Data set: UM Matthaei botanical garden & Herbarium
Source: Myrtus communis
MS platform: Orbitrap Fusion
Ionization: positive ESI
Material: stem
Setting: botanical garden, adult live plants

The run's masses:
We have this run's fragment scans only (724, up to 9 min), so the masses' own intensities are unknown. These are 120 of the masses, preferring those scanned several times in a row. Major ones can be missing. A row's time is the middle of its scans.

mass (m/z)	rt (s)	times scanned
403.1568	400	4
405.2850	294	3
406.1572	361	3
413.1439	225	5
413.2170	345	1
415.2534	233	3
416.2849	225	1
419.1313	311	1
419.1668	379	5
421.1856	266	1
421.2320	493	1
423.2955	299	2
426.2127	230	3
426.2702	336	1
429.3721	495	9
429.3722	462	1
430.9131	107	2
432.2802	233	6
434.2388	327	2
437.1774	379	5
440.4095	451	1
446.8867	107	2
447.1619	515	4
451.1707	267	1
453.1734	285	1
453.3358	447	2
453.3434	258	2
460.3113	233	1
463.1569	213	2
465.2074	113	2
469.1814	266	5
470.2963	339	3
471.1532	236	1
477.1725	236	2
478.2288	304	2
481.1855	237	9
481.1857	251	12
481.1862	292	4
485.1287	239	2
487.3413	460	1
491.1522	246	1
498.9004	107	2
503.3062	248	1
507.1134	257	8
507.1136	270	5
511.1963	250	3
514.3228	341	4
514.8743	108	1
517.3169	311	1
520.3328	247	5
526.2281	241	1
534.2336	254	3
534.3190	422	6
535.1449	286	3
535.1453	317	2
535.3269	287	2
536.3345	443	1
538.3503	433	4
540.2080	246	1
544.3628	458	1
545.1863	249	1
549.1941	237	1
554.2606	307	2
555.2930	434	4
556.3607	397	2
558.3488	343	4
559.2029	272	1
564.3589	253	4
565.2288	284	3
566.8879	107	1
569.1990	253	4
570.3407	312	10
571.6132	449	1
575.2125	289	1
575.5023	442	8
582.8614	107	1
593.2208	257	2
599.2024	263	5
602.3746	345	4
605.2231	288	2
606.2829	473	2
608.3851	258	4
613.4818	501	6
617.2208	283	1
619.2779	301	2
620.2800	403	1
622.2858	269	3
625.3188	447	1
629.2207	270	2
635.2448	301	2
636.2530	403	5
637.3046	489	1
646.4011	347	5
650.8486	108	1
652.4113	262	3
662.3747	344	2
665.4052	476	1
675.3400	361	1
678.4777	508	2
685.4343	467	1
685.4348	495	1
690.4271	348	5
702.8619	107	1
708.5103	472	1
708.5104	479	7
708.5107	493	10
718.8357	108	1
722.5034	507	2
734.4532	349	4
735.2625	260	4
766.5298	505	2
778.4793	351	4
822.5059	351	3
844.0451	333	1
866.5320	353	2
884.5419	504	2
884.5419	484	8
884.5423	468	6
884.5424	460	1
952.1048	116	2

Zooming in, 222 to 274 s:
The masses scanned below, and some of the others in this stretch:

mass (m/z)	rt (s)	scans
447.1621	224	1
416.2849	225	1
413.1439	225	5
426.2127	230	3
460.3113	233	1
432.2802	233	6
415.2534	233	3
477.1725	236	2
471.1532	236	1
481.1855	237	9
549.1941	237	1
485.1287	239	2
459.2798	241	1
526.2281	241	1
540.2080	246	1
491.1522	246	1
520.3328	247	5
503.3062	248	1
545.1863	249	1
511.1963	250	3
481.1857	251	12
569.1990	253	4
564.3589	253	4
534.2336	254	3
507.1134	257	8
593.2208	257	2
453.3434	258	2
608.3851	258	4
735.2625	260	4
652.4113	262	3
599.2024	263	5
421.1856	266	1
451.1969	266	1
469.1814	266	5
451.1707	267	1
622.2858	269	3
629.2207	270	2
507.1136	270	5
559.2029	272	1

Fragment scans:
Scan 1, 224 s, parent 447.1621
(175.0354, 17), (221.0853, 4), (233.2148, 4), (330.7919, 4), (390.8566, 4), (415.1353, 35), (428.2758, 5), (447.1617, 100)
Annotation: Tentative composition C21H28NaO9+.

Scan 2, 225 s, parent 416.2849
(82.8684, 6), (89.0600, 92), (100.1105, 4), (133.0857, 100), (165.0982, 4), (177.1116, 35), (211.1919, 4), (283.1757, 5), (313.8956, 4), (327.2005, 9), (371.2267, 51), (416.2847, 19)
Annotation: Ion C18H42NO9+, likely [M+NH4]+ of C18H38O9; structure open. Class: Organooxygen compounds.
Assigned peaks: m/z 416.2847 C18H42NO9+ precursor | m/z 371.2267 C16H35O9+ loss of C2H7N | m/z 327.2005 C14H31O8+ loss of C4H11NO | m/z 283.1757 C12H27O7+ | m/z 177.1116 C8H17O4+ | m/z 133.0857 C6H13O3+ | m/z 89.0600 C4H9O2+
Chance of each structure for C18H38O9 [M+NH4]+: 41% 3,6,9,12,15,18,21,24-octaoxahexacosan-1-ol, CCOCCOCCOCCOCCOCCOCCOCCOCCO | 59% not listed

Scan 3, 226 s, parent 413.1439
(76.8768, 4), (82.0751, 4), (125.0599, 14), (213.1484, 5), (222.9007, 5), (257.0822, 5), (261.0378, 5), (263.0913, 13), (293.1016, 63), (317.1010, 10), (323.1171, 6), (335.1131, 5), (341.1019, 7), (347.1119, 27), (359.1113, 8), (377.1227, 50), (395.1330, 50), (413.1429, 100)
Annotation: Ion C19H25O10+, likely [M+H]+ of C19H24O10; structure open.
Assigned peaks: m/z 413.1429 C19H25O10+ precursor | m/z 395.1330 C19H23O9+ loss of H2O | m/z 377.1227 C19H21O8+ loss of 2 H2O | m/z 359.1113 C19H19O7+ loss of 3 H2O | m/z 347.1119 C18H19O7+ | m/z 341.1019 C19H17O6+ | m/z 335.1131 C17H19O7+ loss of C2H6O3 | m/z 317.1010 C17H17O6+ | m/z 293.1016 C15H17O6+ | m/z 263.0913 C14H15O5+ | m/z 213.1484 C12H21O3+ | m/z 125.0599 C7H9O2+

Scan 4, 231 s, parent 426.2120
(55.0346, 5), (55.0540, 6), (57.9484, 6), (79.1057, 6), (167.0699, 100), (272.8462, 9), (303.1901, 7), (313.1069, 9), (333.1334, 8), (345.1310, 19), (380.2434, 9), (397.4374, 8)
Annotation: Ion C21H32NO8+, likely [M+NH4]+ of C21H28O8; structure open. A better scan would help confirm this.
Assigned peaks: m/z 333.1334 C18H21O6+ | m/z 313.1069 C18H17O5+ | m/z 167.0699 C9H11O3+ | m/z 55.0540 C4H7+
Chance of each structure for C21H28O8 [M+NH4]+: 14% CCOC(c1cc(OC)c(O)c(OC)c1)C(CO)c1cc(OC)c(O)c(OC)c1 | 86% not listed

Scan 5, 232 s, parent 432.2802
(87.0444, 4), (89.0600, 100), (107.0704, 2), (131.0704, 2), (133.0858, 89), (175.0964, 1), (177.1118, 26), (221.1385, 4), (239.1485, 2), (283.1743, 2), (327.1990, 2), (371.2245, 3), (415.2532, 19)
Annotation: [M+NH4]+ of C18H38O10, probably Nonaethylene glycol, OCCOCCOCCOCCOCCOCCOCCOCCOCCO. Class: Organooxygen compounds.
Assigned peaks: m/z 415.2532 C18H39O10+ loss of NH3 | m/z 177.1118 C8H17O4+ | m/z 133.0858 C6H13O3+ | m/z 89.0600 C4H9O2+ | m/z 87.0444 C4H7O2+
Chance of each structure for C18H38O10 [M+NH4]+: 88% Nonaethylene glycol, OCCOCCOCCOCCOCCOCCOCCOCCOCCO | 12% not listed

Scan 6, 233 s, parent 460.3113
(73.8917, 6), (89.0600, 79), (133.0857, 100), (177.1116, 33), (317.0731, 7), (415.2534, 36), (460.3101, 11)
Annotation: Tentatively PEG-10EO, CCOCCOCCOCCOCCOCCOCCOCCOCCOCCO (C20H42O10, [M+NH4]+). Class: Organooxygen compounds.
Assigned peaks: m/z 460.3101 C20H46NO10+ precursor | m/z 415.2534 C18H39O10+ loss of C2H7N | m/z 177.1116 C8H17O4+ | m/z 133.0857 C6H13O3+ | m/z 89.0600 C4H9O2+
Chance of each structure for C20H42O10 [M+NH4]+: 53% PEG-10EO, CCOCCOCCOCCOCCOCCOCCOCCOCCOCCO | 47% not listed

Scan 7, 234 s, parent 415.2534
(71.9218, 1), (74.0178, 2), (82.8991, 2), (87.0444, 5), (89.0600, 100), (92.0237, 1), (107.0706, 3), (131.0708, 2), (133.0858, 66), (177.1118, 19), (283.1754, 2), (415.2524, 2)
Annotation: Appears at about the same time as scan 5, and together they fit one molecule, C18H38O10, as [M+NH4]+ there and [M+H]+ here. Level 3: C18H38O10 | [M+H]+ | Nonaethylene glycol or isomer | OCCOCCOCCOCCOCCOCCOCCOCCOCCO. Compound class: Organic oxygen compounds > Organooxygen compounds.
Assigned peaks: m/z 415.2524 C18H39O10+ precursor | m/z 283.1754 C12H27O7+ | m/z 177.1118 C8H17O4+ | m/z 133.0858 C6H13O3+ | m/z 131.0708 C6H11O3+ | m/z 107.0706 C4H11O3+ | m/z 89.0600 C4H9O2+ | m/z 87.0444 C4H7O2+

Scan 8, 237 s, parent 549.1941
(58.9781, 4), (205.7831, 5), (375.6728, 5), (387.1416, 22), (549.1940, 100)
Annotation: Composition C25H34NaO12+; not identified further.
Assigned peaks: m/z 549.1940 C25H34NaO12+ precursor | m/z 387.1416 C19H24NaO7+

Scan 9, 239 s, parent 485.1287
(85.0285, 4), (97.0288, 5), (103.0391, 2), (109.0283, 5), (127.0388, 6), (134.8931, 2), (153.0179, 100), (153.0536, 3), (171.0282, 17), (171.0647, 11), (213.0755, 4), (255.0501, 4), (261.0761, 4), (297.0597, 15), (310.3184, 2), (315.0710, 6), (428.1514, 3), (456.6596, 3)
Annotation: Tentatively COc1cc(O)cc(OC)c1OC1OC(COC(=O)c2cc(O)c(O)c(O)c2)C(O)C(O)C1O or a related isomer (C21H24O13, [M+H]+). Class: Organooxygen compounds.
Assigned peaks: m/z 315.0710 C13H15O9+ | m/z 297.0597 C13H13O8+ | m/z 261.0761 C14H13O5+ | m/z 171.0647 C8H11O4+ | m/z 171.0282 C7H7O5+ | m/z 153.0179 C7H5O4+ | m/z 127.0388 C6H7O3+ | m/z 109.0283 C6H5O2+ | m/z 97.0288 C5H5O2+

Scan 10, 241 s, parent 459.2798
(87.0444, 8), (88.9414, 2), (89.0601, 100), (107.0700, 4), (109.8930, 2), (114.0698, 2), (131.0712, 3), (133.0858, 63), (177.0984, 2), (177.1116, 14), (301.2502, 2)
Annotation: decaethylene glycol, OCCOCCOCCOCCOCCOCCOCCOCCOCCOCCO; C20H42O11, [M+H]+. No standard was run. Class: Organooxygen compounds.
Assigned peaks: m/z 177.1116 C8H17O4+ | m/z 133.0858 C6H13O3+ | m/z 89.0601 C4H9O2+ | m/z 87.0444 C4H7O2+
Chance of each structure for C20H42O11 [M+H]+: 91% decaethylene glycol, OCCOCCOCCOCCOCCOCCOCCOCCOCCOCCO | 9% not listed

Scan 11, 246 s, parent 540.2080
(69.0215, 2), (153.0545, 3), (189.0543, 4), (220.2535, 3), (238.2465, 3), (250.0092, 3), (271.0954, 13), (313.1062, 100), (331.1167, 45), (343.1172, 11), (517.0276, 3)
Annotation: Ion C25H34NO12+, likely [M+NH4]+ of C25H30O12; structure open.
Assigned peaks: m/z 343.1172 C19H19O6+ | m/z 331.1167 C18H19O6+ | m/z 313.1062 C18H17O5+ | m/z 271.0954 C16H15O4+

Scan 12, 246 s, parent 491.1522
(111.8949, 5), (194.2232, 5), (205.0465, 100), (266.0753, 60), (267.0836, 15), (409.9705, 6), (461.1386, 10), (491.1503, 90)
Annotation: Ion C22H28NaO11+, likely [M+Na]+ of C22H28O11; structure open.
Assigned peaks: m/z 491.1503 C22H28NaO11+ precursor | m/z 267.0836 C11H16NaO6+ | m/z 266.0753 C11H15NaO6+• | m/z 205.0465 C9H10NaO4+
Chance of each structure for C22H28O11 [M+Na]+: 19% COc1cc(C(=O)C(CO)Oc2c(OC)cc(C(O)C(O)CO)cc2OC)cc(OC)c1O (in silico) | 81% not listed

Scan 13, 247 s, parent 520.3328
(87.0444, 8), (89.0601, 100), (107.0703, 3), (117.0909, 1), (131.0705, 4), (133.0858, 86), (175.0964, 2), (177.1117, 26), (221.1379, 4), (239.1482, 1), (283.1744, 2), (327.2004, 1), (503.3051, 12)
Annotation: undecaethylene glycol, C22H46O12, [M+NH4]+, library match (level 2). SMILES C(COCCOCCOCCOCCOCCOCCOCCOCCOCCO)OCCO. (Organic oxygen compounds / Organooxygen compounds).
Assigned peaks: m/z 503.3051 C22H47O12+ loss of NH3 | m/z 221.1379 C10H21O5+ | m/z 177.1117 C8H17O4+ | m/z 175.0964 C8H15O4+ | m/z 133.0858 C6H13O3+ | m/z 131.0705 C6H11O3+ | m/z 89.0601 C4H9O2+ | m/z 87.0444 C4H7O2+

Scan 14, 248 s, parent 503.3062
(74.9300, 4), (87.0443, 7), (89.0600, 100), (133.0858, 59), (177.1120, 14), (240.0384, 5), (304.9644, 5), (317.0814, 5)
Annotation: Appears at about the same time as scan 13, and together they fit one molecule, C22H46O12, as [M+NH4]+ there and [M+H]+ here. undecaethylene glycol, OCCOCCOCCOCCOCCOCCOCCOCCOCCOCCOCCO; C22H46O12, [M+H]+. No standard was run. Class: Organooxygen compounds.
Assigned peaks: m/z 177.1120 C8H17O4+ | m/z 133.0858 C6H13O3+ | m/z 89.0600 C4H9O2+ | m/z 87.0443 C4H7O2+
Chance of each structure for C22H46O12 [M+H]+: 94% undecaethylene glycol, OCCOCCOCCOCCOCCOCCOCCOCCOCCOCCOCCO | 6% not listed

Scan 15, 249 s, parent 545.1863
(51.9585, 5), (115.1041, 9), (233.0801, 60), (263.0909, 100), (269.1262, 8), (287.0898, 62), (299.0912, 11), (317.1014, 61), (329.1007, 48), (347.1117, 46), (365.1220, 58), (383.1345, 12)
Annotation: Ion C24H33O14+, likely [M+H]+ of C24H32O14; structure open.
Assigned peaks: m/z 383.1345 C18H23O9+ | m/z 365.1220 C18H21O8+ | m/z 347.1117 C18H19O7+ | m/z 317.1014 C17H17O6+ | m/z 299.0912 C17H15O5+ | m/z 263.0909 C14H15O5+ | m/z 233.0801 C13H13O4+

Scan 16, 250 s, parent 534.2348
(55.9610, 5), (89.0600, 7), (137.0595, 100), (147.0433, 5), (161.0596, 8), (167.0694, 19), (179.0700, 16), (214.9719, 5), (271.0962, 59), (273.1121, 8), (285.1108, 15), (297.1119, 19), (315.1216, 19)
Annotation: Ion C27H36NO10+, likely [M+NH4]+ of C27H32O10; structure open. Class: Dibenzylbutane lignans.
Assigned peaks: m/z 315.1216 C18H19O5+ | m/z 297.1119 C18H17O4+ | m/z 273.1121 C16H17O4+ | m/z 271.0962 C16H15O4+ | m/z 179.0700 C10H11O3+ | m/z 161.0596 C10H9O2+ | m/z 147.0433 C9H7O2+ | m/z 137.0595 C8H9O2+ | m/z 89.0600 C4H9O2+
Chance of each structure for C27H32O10 [M+NH4]+: 44% COc1cc(C(O)C(CO)Oc2ccc(C(O)C(CO)c3ccc(O)c(OC)c3)cc2OC)ccc1O | 6% COc1cc(C(O)C(CO)Oc2ccc(C(O)C(CO)Oc3ccccc3OC)cc2OC)ccc1O | 50% not listed

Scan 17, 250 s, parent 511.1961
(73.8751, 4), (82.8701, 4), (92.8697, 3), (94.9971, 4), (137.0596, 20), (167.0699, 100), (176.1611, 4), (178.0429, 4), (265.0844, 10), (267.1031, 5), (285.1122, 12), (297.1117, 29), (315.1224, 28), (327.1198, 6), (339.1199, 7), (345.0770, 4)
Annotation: Ion C28H31O9+, likely [M+H]+ of C28H30O9; structure open.
Assigned peaks: m/z 315.1224 C18H19O5+ | m/z 297.1117 C18H17O4+ | m/z 285.1122 C17H17O4+ | m/z 267.1031 C17H15O3+ | m/z 167.0699 C9H11O3+ | m/z 137.0596 C8H9O2+

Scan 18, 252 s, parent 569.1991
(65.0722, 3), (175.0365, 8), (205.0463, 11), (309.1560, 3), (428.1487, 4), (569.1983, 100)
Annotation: Ion C28H34NaO11+, likely [M+Na]+ of C28H34O11; structure open. Another ion of the same compound would help confirm this.
Assigned peaks: m/z 569.1983 C28H34NaO11+ precursor | m/z 428.1487 C23H24O8+• | m/z 309.1560 C13H25O8+ | m/z 205.0463 C9H10NaO4+ | m/z 175.0365 C8H8NaO3+

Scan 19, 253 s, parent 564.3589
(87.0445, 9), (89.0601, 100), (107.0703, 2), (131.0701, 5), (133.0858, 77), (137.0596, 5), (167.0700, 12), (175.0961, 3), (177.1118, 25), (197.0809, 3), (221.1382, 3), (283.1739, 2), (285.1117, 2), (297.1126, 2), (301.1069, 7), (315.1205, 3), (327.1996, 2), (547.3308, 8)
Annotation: Tentative: dodecaethylene glycol (C24H50O13, [M+NH4]+), C(COCCOCCOCCOCCOCCOCCOCCOCCOCCOCCO)OCCO, or a close isomer. (Organic oxygen compounds / Organooxygen compounds).
Assigned peaks: m/z 547.3308 C24H51O13+ loss of NH3 | m/z 221.1382 C10H21O5+ | m/z 177.1118 C8H17O4+ | m/z 175.0961 C8H15O4+ | m/z 133.0858 C6H13O3+ | m/z 131.0701 C6H11O3+ | m/z 89.0601 C4H9O2+ | m/z 87.0445 C4H7O2+

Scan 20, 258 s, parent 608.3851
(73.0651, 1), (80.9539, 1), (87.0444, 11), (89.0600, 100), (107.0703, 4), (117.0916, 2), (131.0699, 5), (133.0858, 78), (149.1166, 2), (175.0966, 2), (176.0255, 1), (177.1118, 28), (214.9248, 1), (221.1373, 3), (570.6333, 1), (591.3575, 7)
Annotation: Formula C26H54O14, ion [M+NH4]+. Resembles HO-PEG13-OH (OCCOCCOCCOCCOCCOCCOCCOCCOCCOCCOCCOCCOCCO) but not peak for peak; possibly an isomer.
Assigned peaks: m/z 177.1118 C8H17O4+ | m/z 133.0858 C6H13O3+ | m/z 117.0916 C6H13O2+ | m/z 89.0600 C4H9O2+ | m/z 87.0444 C4H7O2+ | m/z 73.0651 C4H9O+

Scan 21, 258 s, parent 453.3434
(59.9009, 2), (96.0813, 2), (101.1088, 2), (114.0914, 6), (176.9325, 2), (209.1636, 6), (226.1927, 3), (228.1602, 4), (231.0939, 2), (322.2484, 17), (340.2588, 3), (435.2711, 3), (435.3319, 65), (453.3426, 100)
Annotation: Tentatively O=C1CCCCCNC(=O)CCCCCNC(=O)CCCCCNC(=O)CCCCCN1 (C24H44N4O4, [M+H]+).
Assigned peaks: m/z 453.3426 C24H45N4O4+ precursor | m/z 435.3319 C24H43N4O3+ loss of H2O | m/z 340.2588 C18H34N3O3+ | m/z 322.2484 C18H32N3O2+ | m/z 228.1602 C12H22NO3+ | m/z 114.0914 C6H12NO+
Chance of each structure for C24H44N4O4 [M+H]+: 63% O=C1CCCCCNC(=O)CCCCCNC(=O)CCCCCNC(=O)CCCCCN1 | 37% not listed

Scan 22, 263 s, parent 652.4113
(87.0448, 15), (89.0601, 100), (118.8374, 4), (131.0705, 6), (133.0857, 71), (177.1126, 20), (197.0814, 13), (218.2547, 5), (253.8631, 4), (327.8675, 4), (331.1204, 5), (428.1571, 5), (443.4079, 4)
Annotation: [M+NH4]+ of C28H58O15, probably HO-PEG14-OH, OCCOCCOCCOCCOCCOCCOCCOCCOCCOCCOCCOCCOCCOCCO. Class: Organooxygen compounds.
Assigned peaks: m/z 443.4079 C27H55O4+ | m/z 197.0814 C10H13O4+ | m/z 177.1126 C8H17O4+ | m/z 133.0857 C6H13O3+ | m/z 131.0705 C6H11O3+ | m/z 89.0601 C4H9O2+ | m/z 87.0448 C4H7O2+
Chance of each structure for C28H58O15 [M+NH4]+: 84% HO-PEG14-OH, OCCOCCOCCOCCOCCOCCOCCOCCOCCOCCOCCOCCOCCOCCO | 16% not listed

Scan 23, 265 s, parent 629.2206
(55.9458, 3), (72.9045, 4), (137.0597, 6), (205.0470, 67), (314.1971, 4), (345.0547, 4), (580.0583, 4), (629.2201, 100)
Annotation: Tentative composition C30H38NaO13+.
Assigned peaks: m/z 629.2201 C30H38NaO13+ precursor | m/z 205.0470 C9H10NaO4+ | m/z 137.0597 C8H9O2+

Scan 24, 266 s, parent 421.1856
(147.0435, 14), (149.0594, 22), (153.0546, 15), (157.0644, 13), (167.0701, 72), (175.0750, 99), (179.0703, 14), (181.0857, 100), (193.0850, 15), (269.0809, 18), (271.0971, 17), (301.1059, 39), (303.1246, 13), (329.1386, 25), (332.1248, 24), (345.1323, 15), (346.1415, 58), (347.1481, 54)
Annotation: Ion C22H29O8+, likely [M+H]+ of C22H28O8; structure open.
Assigned peaks: m/z 347.1481 C19H23O6+ loss of C3H6O2 | m/z 346.1415 C19H22O6+• | m/z 345.1323 C19H21O6+ loss of C3H8O2 | m/z 332.1248 C18H20O6+• | m/z 329.1386 C19H21O5+ loss of C3H8O3 | m/z 301.1059 C17H17O5+ | m/z 271.0971 C16H15O4+ | m/z 181.0857 C10H13O3+ | m/z 179.0703 C10H11O3+ | m/z 175.0750 C11H11O2+ | m/z 167.0701 C9H11O3+ | m/z 157.0644 C11H9O+ | m/z 153.0546 C8H9O3+ | m/z 149.0594 C9H9O2+ | m/z 147.0435 C9H7O2+

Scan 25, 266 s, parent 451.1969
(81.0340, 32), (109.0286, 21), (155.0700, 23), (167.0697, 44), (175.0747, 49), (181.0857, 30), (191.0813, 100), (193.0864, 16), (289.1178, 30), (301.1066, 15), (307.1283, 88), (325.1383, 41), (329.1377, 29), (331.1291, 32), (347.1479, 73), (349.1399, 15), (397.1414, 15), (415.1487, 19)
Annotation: Composition C23H31O9+; not identified further. A better scan would help confirm this.

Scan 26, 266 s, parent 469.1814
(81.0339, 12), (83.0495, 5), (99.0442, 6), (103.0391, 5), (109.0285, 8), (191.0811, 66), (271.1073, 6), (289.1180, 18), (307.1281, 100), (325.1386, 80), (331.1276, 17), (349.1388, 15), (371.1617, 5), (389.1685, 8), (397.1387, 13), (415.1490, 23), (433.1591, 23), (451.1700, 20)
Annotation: Tentative composition C21H29N2O10+.
Assigned peaks: m/z 451.1700 C21H27N2O9+ loss of H2O | m/z 433.1591 C21H25N2O8+ loss of 2 H2O | m/z 415.1490 C21H23N2O7+ loss of 3 H2O | m/z 397.1387 C21H21N2O6+ | m/z 371.1617 C20H23N2O5+ | m/z 349.1388 C17H21N2O6+ | m/z 331.1276 C17H19N2O5+ | m/z 325.1386 C15H21N2O6+ | m/z 307.1281 C15H19N2O5+ | m/z 289.1180 C15H17N2O4+ | m/z 271.1073 C15H15N2O3+ | m/z 191.0811 C10H11N2O2+ | m/z 109.0285 C6H5O2+ | m/z 103.0391 C4H7O3+ | m/z 99.0442 C5H7O2+ | m/z 83.0495 C5H7O+ | m/z 81.0339 C5H5O+

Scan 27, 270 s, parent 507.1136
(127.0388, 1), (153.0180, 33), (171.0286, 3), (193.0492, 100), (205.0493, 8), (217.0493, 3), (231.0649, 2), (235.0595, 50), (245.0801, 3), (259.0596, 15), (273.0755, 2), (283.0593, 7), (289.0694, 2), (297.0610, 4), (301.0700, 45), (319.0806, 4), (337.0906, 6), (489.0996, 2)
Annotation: Ion C23H23O13+, likely [M+H]+ of C23H22O13; structure open. Class: Organooxygen compounds.
Assigned peaks: m/z 337.0906 C16H17O8+ | m/z 319.0806 C16H15O7+ | m/z 301.0700 C16H13O6+ | m/z 297.0610 C13H13O8+ | m/z 283.0593 C16H11O5+ | m/z 259.0596 C14H11O5+ | m/z 235.0595 C12H11O5+ | m/z 205.0493 C11H9O4+ | m/z 193.0492 C10H9O4+ | m/z 153.0180 C7H5O4+
Chance of each structure for C23H22O13 [M+H]+: 15% Cc1cc(=O)c2c(O)cc(O)c(C3OC(COC(=O)c4cc(O)c(O)c(O)c4)C(O)C(O)C3O)c2o1 | 4% Cc1cc(=O)c2c(O)c(C3OC(COC(=O)c4cc(O)c(O)c(O)c4)C(O)C(O)C3O)c(O)cc2o1 (in silico) | 81% not listed

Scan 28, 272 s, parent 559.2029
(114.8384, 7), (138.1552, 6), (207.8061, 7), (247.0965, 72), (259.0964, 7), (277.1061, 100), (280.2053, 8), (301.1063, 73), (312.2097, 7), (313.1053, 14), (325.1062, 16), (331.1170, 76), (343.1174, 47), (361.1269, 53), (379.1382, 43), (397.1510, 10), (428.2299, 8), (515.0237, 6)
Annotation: Ion C25H35O14+, likely [M+H]+ of C25H34O14; structure open.
Assigned peaks: m/z 397.1510 C19H25O9+ | m/z 379.1382 C19H23O8+ | m/z 361.1269 C19H21O7+ | m/z 331.1170 C18H19O6+ | m/z 301.1063 C17H17O5+ | m/z 277.1061 C15H17O5+ | m/z 259.0964 C15H15O4+ | m/z 247.0965 C14H15O4+

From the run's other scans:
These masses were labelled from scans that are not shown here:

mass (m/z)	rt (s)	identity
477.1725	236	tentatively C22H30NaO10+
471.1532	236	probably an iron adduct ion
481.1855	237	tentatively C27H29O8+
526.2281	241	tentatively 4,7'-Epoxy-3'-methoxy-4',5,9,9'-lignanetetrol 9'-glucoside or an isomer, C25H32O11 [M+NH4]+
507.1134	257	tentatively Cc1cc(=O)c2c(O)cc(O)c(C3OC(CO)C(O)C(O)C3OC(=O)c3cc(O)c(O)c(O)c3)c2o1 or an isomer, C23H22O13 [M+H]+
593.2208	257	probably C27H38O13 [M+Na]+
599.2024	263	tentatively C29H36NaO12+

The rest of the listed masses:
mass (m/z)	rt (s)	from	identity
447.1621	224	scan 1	tentatively C21H28NaO9+
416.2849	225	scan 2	probably C18H38O9 [M+NH4]+
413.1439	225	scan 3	probably C19H24O10 [M+H]+
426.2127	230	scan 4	probably C21H28O8 [M+NH4]+
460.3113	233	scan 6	tentatively PEG-10EO, C20H42O10 [M+NH4]+, usually a lab contaminant
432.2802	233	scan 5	likely Nonaethylene glycol, C18H38O10 [M+NH4]+, usually a lab contaminant
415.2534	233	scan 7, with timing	probably [M+H]+ of the molecule that gives 432.2802 (likely Nonaethylene glycol), usually a lab contaminant
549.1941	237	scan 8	C25H34NaO12+
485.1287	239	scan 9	tentatively COc1cc(O)cc(OC)c1OC1OC(COC(=O)c2cc(O)c(O)c(O)c2)C(O)C(O)C1O or an isomer, C21H24O13 [M+H]+
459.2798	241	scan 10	decaethylene glycol, C20H42O11 [M+H]+, usually a lab contaminant
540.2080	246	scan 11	probably C25H30O12 [M+NH4]+
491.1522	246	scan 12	probably C22H28O11 [M+Na]+
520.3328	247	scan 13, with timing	probably [M+NH4]+ of the molecule that gives 503.3062 (undecaethylene glycol), usually a lab contaminant
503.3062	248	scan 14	undecaethylene glycol, C22H46O12 [M+H]+, usually a lab contaminant
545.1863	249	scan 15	probably C24H32O14 [M+H]+
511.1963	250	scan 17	probably C28H30O9 [M+H]+
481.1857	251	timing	probably [M+H-2H2O]+ of the molecule that gives 534.2336 (C27H32O10)
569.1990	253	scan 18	probably C28H34O11 [M+Na]+
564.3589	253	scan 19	tentatively dodecaethylene glycol or an isomer, C24H50O13 [M+NH4]+, usually a lab contaminant
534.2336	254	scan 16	probably C27H32O10 [M+NH4]+
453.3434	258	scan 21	tentatively O=C1CCCCCNC(=O)CCCCCNC(=O)CCCCCNC(=O)CCCCCN1, C24H44N4O4 [M+H]+, usually a lab contaminant
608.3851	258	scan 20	tentatively HO-PEG13-OH or an isomer, C26H54O14 [M+NH4]+, usually a lab contaminant
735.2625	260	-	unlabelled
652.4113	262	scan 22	likely HO-PEG14-OH, C28H58O15 [M+NH4]+, usually a lab contaminant
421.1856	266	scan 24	probably C22H28O8 [M+H]+
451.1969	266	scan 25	probably C23H31O9+
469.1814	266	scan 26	tentatively C21H29N2O10+
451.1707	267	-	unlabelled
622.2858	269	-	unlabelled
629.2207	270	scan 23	tentatively C30H38NaO13+
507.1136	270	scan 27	probably C23H22O13 [M+H]+
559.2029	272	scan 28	probably C25H34O14 [M+H]+

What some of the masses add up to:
- At 233 s, 2 masses probably come from one molecule, likely Nonaethylene glycol (C18H38O10), usually a lab contaminant: 432.2802 [M+NH4]+ and 415.2534 [M+H]+.
- At 248 s, 2 masses probably come from one molecule, undecaethylene glycol (C22H46O12), usually a lab contaminant: 503.3062 [M+H]+ and 520.3328 [M+NH4]+.
- At 254 s, 2 masses probably come from one molecule, C27H32O10: 534.2336 [M+NH4]+ and 481.1857 [M+H-2H2O]+.